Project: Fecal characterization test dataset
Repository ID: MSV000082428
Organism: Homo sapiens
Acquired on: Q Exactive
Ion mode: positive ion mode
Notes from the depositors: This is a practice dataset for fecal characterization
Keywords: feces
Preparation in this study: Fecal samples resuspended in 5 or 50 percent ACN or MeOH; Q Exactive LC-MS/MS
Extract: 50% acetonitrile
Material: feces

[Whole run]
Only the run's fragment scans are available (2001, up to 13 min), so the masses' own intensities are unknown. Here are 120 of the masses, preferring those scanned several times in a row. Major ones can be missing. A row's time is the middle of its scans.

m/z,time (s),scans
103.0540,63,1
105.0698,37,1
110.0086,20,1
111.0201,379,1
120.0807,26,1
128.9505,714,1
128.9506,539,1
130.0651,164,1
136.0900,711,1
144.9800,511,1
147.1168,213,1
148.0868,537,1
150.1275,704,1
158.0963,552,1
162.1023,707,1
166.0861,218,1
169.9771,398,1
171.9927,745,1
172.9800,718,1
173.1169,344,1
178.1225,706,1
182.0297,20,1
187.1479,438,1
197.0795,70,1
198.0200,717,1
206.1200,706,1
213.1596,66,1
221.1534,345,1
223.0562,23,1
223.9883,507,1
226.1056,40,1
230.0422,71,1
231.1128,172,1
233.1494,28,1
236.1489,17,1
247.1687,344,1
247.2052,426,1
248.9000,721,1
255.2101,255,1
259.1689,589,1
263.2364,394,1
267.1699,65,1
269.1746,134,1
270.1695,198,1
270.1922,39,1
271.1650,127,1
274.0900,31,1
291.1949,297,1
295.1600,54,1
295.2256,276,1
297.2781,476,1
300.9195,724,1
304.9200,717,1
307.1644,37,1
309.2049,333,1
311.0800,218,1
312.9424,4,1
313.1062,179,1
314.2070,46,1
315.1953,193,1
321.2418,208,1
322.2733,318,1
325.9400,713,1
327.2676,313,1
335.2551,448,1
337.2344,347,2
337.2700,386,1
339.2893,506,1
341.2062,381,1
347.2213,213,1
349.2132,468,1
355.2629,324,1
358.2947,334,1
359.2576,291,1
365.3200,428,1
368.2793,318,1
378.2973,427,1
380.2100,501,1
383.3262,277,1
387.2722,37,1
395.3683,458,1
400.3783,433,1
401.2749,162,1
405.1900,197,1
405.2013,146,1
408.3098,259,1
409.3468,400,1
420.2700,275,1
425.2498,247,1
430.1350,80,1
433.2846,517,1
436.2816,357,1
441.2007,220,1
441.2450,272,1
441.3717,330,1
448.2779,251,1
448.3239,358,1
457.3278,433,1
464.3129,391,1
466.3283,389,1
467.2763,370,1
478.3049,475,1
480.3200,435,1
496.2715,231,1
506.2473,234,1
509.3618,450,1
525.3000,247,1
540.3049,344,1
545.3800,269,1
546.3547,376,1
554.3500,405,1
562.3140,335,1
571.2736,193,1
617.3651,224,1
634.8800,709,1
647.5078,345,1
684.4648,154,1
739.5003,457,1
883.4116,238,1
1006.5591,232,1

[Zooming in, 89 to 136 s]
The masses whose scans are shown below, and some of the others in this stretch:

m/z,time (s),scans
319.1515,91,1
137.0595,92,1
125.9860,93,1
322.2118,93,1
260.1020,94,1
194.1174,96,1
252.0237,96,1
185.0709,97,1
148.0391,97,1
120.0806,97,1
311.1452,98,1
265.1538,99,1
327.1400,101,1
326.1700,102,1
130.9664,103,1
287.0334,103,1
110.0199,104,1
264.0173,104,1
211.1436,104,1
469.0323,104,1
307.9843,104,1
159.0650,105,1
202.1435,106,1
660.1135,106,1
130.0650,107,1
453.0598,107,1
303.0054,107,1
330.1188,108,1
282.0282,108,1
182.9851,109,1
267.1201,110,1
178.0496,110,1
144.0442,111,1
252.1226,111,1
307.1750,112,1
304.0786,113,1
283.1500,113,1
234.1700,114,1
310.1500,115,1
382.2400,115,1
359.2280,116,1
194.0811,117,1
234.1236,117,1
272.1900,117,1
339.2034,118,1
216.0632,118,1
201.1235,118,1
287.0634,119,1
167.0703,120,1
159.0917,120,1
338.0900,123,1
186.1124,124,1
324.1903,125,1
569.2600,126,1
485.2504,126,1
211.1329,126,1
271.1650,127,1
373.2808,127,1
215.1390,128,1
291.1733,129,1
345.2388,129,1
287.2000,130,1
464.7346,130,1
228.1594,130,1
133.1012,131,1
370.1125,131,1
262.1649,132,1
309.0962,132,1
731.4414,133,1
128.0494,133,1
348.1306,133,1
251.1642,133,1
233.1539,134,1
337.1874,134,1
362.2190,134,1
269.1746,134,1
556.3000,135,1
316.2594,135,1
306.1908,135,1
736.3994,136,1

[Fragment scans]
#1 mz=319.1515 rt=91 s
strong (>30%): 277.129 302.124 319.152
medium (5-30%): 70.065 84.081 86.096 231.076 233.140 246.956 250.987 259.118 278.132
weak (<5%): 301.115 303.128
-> Ion formula probably C14H19N6O3+. This scan alone may not settle the call. Estimated probability 0.67.
Peaks:
- 70.065 C4H8N+
- 84.081 C5H10N+
- 86.096 C5H12N+
- 231.076 C12H11N2O3+ (C2H8N4 lost)
- 233.140 C12H17N4O+ (C2H2N2O2 lost)
- 259.118 C13H15N4O2+ (CH4N2O lost)
- 277.129 C13H17N4O3+ (CH2N2 lost)
- 302.124 C14H16N5O3+ (NH3 lost)
- 319.152 precursor

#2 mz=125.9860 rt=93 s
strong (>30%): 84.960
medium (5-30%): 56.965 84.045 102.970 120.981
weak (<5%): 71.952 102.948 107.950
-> Probably not a sample metabolite as such: calcium adduct ion, CaC3H4NO2+. Estimated probability 0.65.

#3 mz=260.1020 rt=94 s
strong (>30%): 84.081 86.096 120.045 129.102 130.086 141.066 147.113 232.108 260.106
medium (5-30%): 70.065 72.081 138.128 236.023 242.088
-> Neutral losses: CO to 232.108. Formula candidates: C13H14N3O3+ 0.86. Top candidate: [M+H]+ of C13H13N3O3. Under C13H14N3O3+: fragments: 232.108 C12H14N3O2+, 141.066 C6H9N2O2+, 120.045 C7H6NO+, 84.081 C5H10N+, 70.065 C4H8N+. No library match.

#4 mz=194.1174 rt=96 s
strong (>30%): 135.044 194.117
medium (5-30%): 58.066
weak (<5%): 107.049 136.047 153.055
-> [M]+ of C11H16NO2; a weak lead is (4-carboxyphenyl)methyl-trimethylazanium, C[N+](C)(C)Cc1ccc(C(=O)O)cc1 or something close to it. Estimated probability 0.52.
Peaks:
- 58.066 C3H8N+
- 107.049 C7H7O+ (C4H9NO lost)
- 135.044 C8H7O2+ (C3H9N lost)
- 194.117 precursor
Candidates for C11H16NO2 [M]+, with the chance of each:
- 35% (4-carboxyphenyl)methyl-trimethylazanium, C[N+](C)(C)Cc1ccc(C(=O)O)cc1
- 6% (3-carboxyphenyl)methyl-trimethylazanium, C[N+](C)(C)Cc1cccc(C(=O)O)c1
- 59% not listed

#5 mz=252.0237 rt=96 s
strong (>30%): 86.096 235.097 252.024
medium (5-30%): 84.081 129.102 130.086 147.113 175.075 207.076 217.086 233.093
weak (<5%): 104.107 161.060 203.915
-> No formula scored well. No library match.

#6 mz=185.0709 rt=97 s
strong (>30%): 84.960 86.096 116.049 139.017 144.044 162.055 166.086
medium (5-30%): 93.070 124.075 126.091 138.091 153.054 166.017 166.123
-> Fragments with one fitting formula: 116.049 C8H6N+, 93.070 C7H9+. No formula scored well. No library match.

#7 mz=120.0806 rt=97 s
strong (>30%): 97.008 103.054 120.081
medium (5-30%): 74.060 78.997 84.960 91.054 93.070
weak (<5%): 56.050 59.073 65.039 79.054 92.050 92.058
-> Composition C8H10N+; not identified further. Estimated probability 1.00.
Peaks:
- 56.050 C3H6N+ (C5H4 lost)
- 65.039 C5H5+ (C3H5N lost)
- 79.054 C6H7+ (C2H3N lost)
- 91.054 C7H7+ (CH3N lost)
- 92.050 C6H6N+ (C2H4 lost)
- 93.070 C7H9+ (HCN lost)
- 103.054 C8H7+ (NH3 lost)
- 120.081 precursor

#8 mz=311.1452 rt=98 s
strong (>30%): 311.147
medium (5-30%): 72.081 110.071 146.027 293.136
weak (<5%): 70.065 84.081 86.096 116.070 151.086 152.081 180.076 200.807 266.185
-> Neutral losses: H2O to 293.136. Fragments with one fitting formula: 152.081 C7H10N3O+, 116.070 C5H10NO2+, 110.071 C5H8N3+, 86.096 C5H12N+, 84.081 C5H10N+, 72.081 C4H10N+, 70.065 C4H8N+. No formula scored well. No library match.

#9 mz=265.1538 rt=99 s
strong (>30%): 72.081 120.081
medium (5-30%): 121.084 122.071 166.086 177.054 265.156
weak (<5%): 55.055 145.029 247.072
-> [M+H]+ of C14H20N2O3; probably Phenylalanylvaline, CC(C)C(NC(=O)C(N)Cc1ccccc1)C(=O)O or a near isomer. Estimated probability 0.78. Likely class: Carboxylic acids and derivatives.
Peaks:
- 72.081 C4H10N+
- 120.081 C8H10N+
- 166.086 C9H12NO2+ (C5H9NO lost)
- 177.054 C10H9O3+ (C4H12N2 lost)
- 265.156 precursor
Candidates for C14H20N2O3 [M+H]+, with the chance of each:
- 48% Phenylalanylvaline, CC(C)C(NC(=O)C(N)Cc1ccccc1)C(=O)O
- 52% not listed

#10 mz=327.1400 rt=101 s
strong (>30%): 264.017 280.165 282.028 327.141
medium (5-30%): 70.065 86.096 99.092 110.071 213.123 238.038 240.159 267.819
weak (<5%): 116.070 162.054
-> Fragments with one fitting formula: 110.071 C5H8N3+, 99.092 C5H11N2+, 86.096 C5H12N+, 70.065 C4H8N+. No formula scored well. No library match.

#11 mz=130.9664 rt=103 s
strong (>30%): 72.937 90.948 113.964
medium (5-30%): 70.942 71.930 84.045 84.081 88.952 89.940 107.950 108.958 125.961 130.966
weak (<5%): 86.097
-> Likely inorganic or metal-containing ion. Estimated probability 0.80.

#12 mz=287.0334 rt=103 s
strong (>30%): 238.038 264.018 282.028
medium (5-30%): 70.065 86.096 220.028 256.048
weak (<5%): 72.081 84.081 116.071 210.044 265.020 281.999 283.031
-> Fragments with one fitting formula: 86.096 C5H12N+, 70.065 C4H8N+. No formula scored well. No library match.

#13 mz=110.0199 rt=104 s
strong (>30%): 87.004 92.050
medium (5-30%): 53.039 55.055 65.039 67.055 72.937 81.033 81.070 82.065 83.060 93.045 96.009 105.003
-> Likely inorganic or metal-containing ion. This scan alone may not settle the call. Estimated probability 0.90.

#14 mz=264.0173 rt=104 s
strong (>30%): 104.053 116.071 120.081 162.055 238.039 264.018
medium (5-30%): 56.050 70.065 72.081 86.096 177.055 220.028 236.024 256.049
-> Neutral losses: CO to 236.024, CO2 to 220.028. Fragments with one fitting formula: 70.065 C4H8N+, 56.050 C3H6N+. No formula scored well. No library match.

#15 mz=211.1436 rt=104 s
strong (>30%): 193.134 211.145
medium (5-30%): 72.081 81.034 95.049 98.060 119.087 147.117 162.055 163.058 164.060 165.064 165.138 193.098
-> Composition C11H19N2O2+; not identified further.

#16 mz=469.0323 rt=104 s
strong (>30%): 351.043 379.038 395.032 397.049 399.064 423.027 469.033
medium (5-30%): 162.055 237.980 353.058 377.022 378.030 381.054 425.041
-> Neutral losses: CH2O2 to 423.027, C2H2O3 to 395.032. No formula scored well. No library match.

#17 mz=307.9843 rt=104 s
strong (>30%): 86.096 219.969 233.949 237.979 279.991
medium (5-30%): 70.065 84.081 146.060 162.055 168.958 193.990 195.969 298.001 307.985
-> Likely inorganic or metal-containing ion. Estimated probability 0.80.

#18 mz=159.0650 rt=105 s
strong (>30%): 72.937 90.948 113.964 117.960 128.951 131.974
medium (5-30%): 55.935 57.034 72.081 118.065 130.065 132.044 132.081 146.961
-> Ion formula probably C7H11O4+. The call may need more than this one scan. Much of the strong signal is not assigned to this ion.

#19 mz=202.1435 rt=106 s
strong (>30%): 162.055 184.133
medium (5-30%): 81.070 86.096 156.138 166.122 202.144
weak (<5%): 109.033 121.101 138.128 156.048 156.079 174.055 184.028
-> Ion C10H20NO3+, likely [M+H]+ of C10H19NO3; structure open. Estimated probability 0.80.
Peaks:
- 81.070 C6H9+
- 86.096 C5H12N+
- 121.101 C9H13+
- 138.128 C9H16N+ (CH2O2 + H2O lost)
- 156.138 C9H18NO+ (CH2O2 lost)
- 166.122 C10H16NO+ (2 H2O lost)
- 184.133 C10H18NO2+ (H2O lost)
- 202.144 precursor

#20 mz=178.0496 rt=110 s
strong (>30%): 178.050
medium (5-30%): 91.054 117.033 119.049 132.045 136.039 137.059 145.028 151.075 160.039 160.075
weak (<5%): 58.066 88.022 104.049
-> Composition C9H8NO3+; not identified further. Estimated probability 0.98.
Peaks:
- 91.054 C7H7+ (C2HNO3 lost)
- 104.049 C7H6N+ (C2H2O3 lost)
- 117.033 C8H5O+ (CH3NO2 lost)
- 119.049 C8H7O+ (CHNO2 lost)
- 132.045 C8H6NO+ (CH2O2 lost)
- 136.039 C7H6NO2+ (C2H2O lost)
- 160.039 C9H6NO2+ (H2O lost)
- 178.050 precursor

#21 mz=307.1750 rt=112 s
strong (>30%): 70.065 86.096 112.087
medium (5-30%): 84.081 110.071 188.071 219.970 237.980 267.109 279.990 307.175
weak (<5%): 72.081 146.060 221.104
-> Fragments with one fitting formula: 112.087 C5H10N3+, 110.071 C5H8N3+, 86.096 C5H12N+, 84.081 C5H10N+, 70.065 C4H8N+. No formula scored well. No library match.

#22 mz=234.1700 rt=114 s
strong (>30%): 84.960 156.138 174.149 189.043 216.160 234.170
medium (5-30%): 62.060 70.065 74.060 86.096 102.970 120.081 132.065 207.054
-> Ion C11H24NO4+, likely [M+H]+ of C11H23NO4; structure open. Estimated probability 0.76.
Peaks:
- 62.060 C2H8NO+
- 70.065 C4H8N+
- 74.060 C3H8NO+
- 86.096 C5H12N+
- 120.081 C8H10N+
- 132.065 C5H10NO3+
- 156.138 C9H18NO+ (C2H6O3 lost)
- 174.149 C9H20NO2+ (C2H4O2 lost)
- 216.160 C11H22NO3+ (H2O lost)
- 234.170 precursor

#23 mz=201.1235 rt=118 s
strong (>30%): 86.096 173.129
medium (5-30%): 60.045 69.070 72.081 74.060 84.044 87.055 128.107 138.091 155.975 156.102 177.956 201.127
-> Ion C9H17N2O3+, likely [M+H]+ of C9H16N2O3; structure open. Estimated probability 0.85. Likely class: Carboxylic acids and derivatives.
Peaks:
- 60.045 C2H6NO+
- 69.070 C5H9+
- 72.081 C4H10N+
- 74.060 C3H8NO+
- 84.044 C4H6NO+
- 86.096 C5H12N+
- 87.055 C3H7N2O+
- 128.107 C7H14NO+ (C2H3NO2 lost)
- 138.091 C8H12NO+ (CH5NO2 lost)
- 156.102 C8H14NO2+ (CH3NO lost)
- 173.129 C8H17N2O2+ (CO lost)
Candidates for C9H16N2O3 [M+H]+, with the chance of each:
- 26% Cyclo-(Ile-Ser), CCC(C)C1NC(=O)C(CO)NC1=O
- 19% CC(C)CC1N=C(O)C(CO)N=C1O
- 55% not listed

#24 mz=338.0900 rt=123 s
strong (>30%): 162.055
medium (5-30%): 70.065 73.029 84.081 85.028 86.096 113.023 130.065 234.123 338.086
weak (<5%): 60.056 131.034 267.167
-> Fragments with one fitting formula: 130.065 C9H8N+, 113.023 C5H5O3+, 86.096 C5H12N+, 85.028 C4H5O2+, 84.081 C5H10N+, 73.029 C3H5O2+, 70.065 C4H8N+. Formula candidates: C15H17ClN3O4+ 0.23. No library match.

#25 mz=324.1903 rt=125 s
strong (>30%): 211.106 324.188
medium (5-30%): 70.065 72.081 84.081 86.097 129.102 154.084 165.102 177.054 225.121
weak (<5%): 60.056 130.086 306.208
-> Ion C14H27N3NaO4+, likely [M+Na]+ of C14H27N3O4; structure open. Estimated probability 0.78.
Peaks:
- 70.065 C4H8N+
- 72.081 C4H10N+
- 84.081 C5H10N+
- 86.097 C5H12N+
- 129.102 C6H13N2O+
- 130.086 C6H12NO2+
- 154.084 C6H13NNaO2+
- 165.102 C9H13N2O+
- 177.054 C10H9O3+
- 211.106 C8H16N2NaO3+
- 225.121 C9H18N2NaO3+ (C5H9NO lost)
- 324.188 precursor

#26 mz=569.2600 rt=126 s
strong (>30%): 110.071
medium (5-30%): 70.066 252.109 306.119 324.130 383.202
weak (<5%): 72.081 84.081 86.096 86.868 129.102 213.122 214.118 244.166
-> Fragments with one fitting formula: 110.071 C5H8N3+, 70.066 C4H8N+. No formula scored well. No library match.

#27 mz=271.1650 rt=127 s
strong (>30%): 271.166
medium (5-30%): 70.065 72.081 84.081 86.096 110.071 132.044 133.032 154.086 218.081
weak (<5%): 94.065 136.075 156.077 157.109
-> Ion formula probably C13H23N2O4+. Estimated probability 0.80. Likely class: Carboxylic acids and derivatives.
Peaks:
- 70.065 C4H8N+
- 72.081 C4H10N+
- 84.081 C5H10N+
- 86.096 C5H12N+
- 94.065 C6H8N+
- 132.044 C8H6NO+
- 136.075 C8H10NO+
- 154.086 C8H12NO2+
- 271.166 precursor

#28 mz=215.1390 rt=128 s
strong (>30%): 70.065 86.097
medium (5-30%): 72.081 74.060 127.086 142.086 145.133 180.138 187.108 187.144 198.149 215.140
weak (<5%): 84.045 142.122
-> Ion C10H19N2O3+, likely [M+H]+ of C10H18N2O3; structure open. Estimated probability 0.91. Likely class: Carboxylic acids and derivatives.
Peaks:
- 70.065 C4H8N+
- 72.081 C4H10N+
- 74.060 C3H8NO+
- 86.097 C5H12N+
- 127.086 C6H11N2O+ (C4H8O2 lost)
- 142.086 C7H12NO2+ (C3H7NO lost)
- 145.133 C7H17N2O+ (C3H2O2 lost)
- 187.108 C8H15N2O3+ (C2H4 lost)
- 187.144 C9H19N2O2+ (CO lost)
- 215.140 precursor
Candidates for C10H18N2O3 [M+H]+, with the chance of each:
- 11% H-Pro-Val-OH, CC(C)C(NC(=O)C1CCCN1)C(=O)O
- 89% not listed

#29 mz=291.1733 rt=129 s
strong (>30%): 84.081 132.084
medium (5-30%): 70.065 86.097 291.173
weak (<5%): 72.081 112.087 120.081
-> Ion C13H27N2O3S+, likely [M+H]+ of C13H26N2O3S; structure open. Estimated probability 0.96. Likely class: Carboxylic acids and derivatives.
Peaks:
- 70.065 C4H8N+
- 72.081 C4H10N+
- 84.081 C5H10N+
- 86.097 C5H12N+
- 132.084 C6H14NS+
- 291.173 precursor

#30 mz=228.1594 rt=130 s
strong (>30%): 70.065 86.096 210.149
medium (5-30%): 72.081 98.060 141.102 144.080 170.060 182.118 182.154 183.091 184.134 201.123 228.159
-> Ion C12H22NO3+, likely [M+H]+ of C12H21NO3; structure open. Estimated probability 0.88. Likely class: Carboxylic acids and derivatives.
Peaks:
- 70.065 C4H8N+
- 72.081 C4H10N+
- 86.096 C5H12N+
- 98.060 C5H8NO+
- 144.080 C10H10N+
- 182.118 C10H16NO2+ (C2H6O lost)
- 182.154 C11H20NO+ (CH2O2 lost)
- 184.134 C10H18NO2+ (C2H4O lost)
- 210.149 C12H20NO2+ (H2O lost)
- 228.159 precursor
Candidates for C12H21NO3 [M+H]+, with the chance of each:
- 12% 2-(hex-2-enoylamino)-4-methylpentanoic acid, CCCC=CC(=O)NC(CC(C)C)C(=O)O (in silico)
- 9% CCCC=CC(=O)NC(C(=O)O)C(C)CC (in silico)
- 79% not listed

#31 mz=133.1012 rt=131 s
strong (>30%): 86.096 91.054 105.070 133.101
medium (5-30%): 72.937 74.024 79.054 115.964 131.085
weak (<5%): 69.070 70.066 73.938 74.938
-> Neutral losses: C2H4 to 105.070, C3H6 to 91.054. Fragments with one fitting formula: 131.085 C10H11+, 105.070 C8H9+, 91.054 C7H7+, 79.054 C6H7+. No formula scored well. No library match.

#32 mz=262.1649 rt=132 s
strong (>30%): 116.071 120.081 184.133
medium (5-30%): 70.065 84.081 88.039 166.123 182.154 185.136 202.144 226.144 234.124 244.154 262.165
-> Ion C12H24NO5+, likely [M+H]+ of C12H23NO5; structure open. Estimated probability 0.99.
Peaks:
- 70.065 C4H8N+
- 84.081 C5H10N+
- 88.039 C3H6NO2+
- 116.071 C5H10NO2+
- 120.081 C8H10N+
- 166.123 C10H16NO+
- 182.154 C11H20NO+ (CH4O4 lost)
- 184.133 C10H18NO2+ (C2H6O3 lost)
- 202.144 C10H20NO3+ (C2H4O2 lost)
- 226.144 C12H20NO3+ (2 H2O lost)
- 244.154 C12H22NO4+ (H2O lost)
- 262.165 precursor

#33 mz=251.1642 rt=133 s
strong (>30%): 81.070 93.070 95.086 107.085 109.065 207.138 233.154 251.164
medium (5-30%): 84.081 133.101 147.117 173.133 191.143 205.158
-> Neutral losses: H2O to 233.154, CH2O2 to 205.158, C2H4O2 to 191.143. Fragments with one fitting formula: 173.133 C13H17+, 147.117 C11H15+, 133.101 C10H13+, 109.065 C7H9O+, 107.085 C8H11+, 95.086 C7H11+, 93.070 C7H9+, 84.081 C5H10N+, 81.070 C6H9+. No formula scored well. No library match.

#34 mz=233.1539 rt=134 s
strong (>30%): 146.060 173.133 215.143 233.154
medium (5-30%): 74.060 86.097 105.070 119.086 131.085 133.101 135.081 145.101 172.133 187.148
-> Neutral losses: H2O to 215.143, CH2O2 to 187.148, C2H4O2 to 173.133. Fragments with one fitting formula: 173.133 C13H17+, 145.101 C11H13+, 135.081 C9H11O+, 133.101 C10H13+, 131.085 C10H11+, 119.086 C9H11+, 105.070 C8H9+, 86.097 C5H12N+. No formula scored well. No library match.

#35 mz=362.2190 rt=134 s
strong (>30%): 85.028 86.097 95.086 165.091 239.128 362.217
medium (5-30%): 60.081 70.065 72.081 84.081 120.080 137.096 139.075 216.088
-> Fragments with one fitting formula: 139.075 C8H11O2+, 137.096 C9H13O+, 120.080 C8H10N+, 95.086 C7H11+, 86.097 C5H12N+, 85.028 C4H5O2+, 84.081 C5H10N+, 72.081 C4H10N+, 70.065 C4H8N+, 60.081 C3H10N+. No formula scored well. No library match.

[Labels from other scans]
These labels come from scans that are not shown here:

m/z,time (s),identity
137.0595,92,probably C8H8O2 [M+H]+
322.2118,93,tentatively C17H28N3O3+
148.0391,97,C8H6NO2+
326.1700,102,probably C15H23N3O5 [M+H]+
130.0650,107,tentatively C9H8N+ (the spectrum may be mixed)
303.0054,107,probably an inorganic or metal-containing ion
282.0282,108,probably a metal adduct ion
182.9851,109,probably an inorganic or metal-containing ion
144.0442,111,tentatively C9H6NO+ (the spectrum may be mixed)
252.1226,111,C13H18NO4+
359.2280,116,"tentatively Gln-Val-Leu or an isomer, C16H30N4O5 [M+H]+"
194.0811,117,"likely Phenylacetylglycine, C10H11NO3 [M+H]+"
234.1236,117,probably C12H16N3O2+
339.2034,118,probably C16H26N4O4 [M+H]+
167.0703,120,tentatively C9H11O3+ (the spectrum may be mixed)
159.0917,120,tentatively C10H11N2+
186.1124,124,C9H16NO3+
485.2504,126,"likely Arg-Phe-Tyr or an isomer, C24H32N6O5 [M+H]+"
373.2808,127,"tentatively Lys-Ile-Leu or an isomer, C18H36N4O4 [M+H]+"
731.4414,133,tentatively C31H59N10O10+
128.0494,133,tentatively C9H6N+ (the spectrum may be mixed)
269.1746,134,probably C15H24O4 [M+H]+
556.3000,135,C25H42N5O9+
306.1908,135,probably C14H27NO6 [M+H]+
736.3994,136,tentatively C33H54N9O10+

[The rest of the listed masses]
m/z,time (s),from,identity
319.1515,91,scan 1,tentatively C14H19N6O3+
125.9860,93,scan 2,probably a calcium adduct ion
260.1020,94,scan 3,unlabelled
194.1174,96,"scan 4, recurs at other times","tentatively (4-carboxyphenyl)methyl-trimethylazanium or an isomer, C11H16NO2 [M]+, usually a lab contaminant (perhaps background, or a peak's tail)"
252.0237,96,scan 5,unlabelled
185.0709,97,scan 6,unlabelled
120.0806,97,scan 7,C8H10N+
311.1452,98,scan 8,unlabelled
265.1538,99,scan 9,"likely Phenylalanylvaline or an isomer, C14H20N2O3 [M+H]+"
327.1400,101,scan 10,unlabelled
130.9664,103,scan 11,probably an inorganic or metal-containing ion
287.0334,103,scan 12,unlabelled
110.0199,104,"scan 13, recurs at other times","probably an inorganic or metal-containing ion (perhaps background, or a peak's tail)"
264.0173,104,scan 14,unlabelled
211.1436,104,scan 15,probably C11H19N2O2+
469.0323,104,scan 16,unlabelled
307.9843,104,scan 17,probably an inorganic or metal-containing ion
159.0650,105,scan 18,tentatively C7H11O4+ (the spectrum may be mixed)
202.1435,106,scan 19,probably C10H19NO3 [M+H]+
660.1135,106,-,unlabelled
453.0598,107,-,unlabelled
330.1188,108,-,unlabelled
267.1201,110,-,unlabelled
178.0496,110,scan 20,C9H8NO3+
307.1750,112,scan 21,unlabelled
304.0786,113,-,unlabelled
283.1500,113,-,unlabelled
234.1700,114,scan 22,probably C11H23NO4 [M+H]+
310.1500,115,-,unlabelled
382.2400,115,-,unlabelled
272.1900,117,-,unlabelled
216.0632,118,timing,probably [M+Na]+ of the molecule that gives 194.0811 (likely Phenylacetylglycine)
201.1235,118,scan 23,probably C9H16N2O3 [M+H]+
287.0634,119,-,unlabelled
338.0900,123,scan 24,unlabelled
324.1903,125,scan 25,probably C14H27N3O4 [M+Na]+
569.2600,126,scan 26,unlabelled
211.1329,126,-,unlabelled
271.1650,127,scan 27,tentatively C13H23N2O4+
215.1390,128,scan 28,probably C10H18N2O3 [M+H]+
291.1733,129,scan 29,probably C13H26N2O3S [M+H]+
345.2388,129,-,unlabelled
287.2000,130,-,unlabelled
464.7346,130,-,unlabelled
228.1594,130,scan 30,probably C12H21NO3 [M+H]+
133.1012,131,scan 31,unlabelled
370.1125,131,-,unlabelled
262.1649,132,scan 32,probably C12H23NO5 [M+H]+
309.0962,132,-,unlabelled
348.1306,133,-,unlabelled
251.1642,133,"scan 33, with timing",probably [M+H-H2O]+ of the molecule that gives 269.1746 (C15H24O4)
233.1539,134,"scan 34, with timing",probably [M+H-2H2O]+ of the molecule that gives 269.1746 (C15H24O4)
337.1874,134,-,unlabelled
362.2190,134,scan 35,unlabelled
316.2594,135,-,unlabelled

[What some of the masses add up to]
- At 117 s, 2 masses probably come from one molecule, likely Phenylacetylglycine (C10H11NO3): 194.0811 [M+H]+ and 216.0632 [M+Na]+.
- At 134 s, 3 masses probably come from one molecule, C15H24O4: 269.1746 [M+H]+, 251.1642 [M+H-H2O]+ and 233.1539 [M+H-2H2O]+.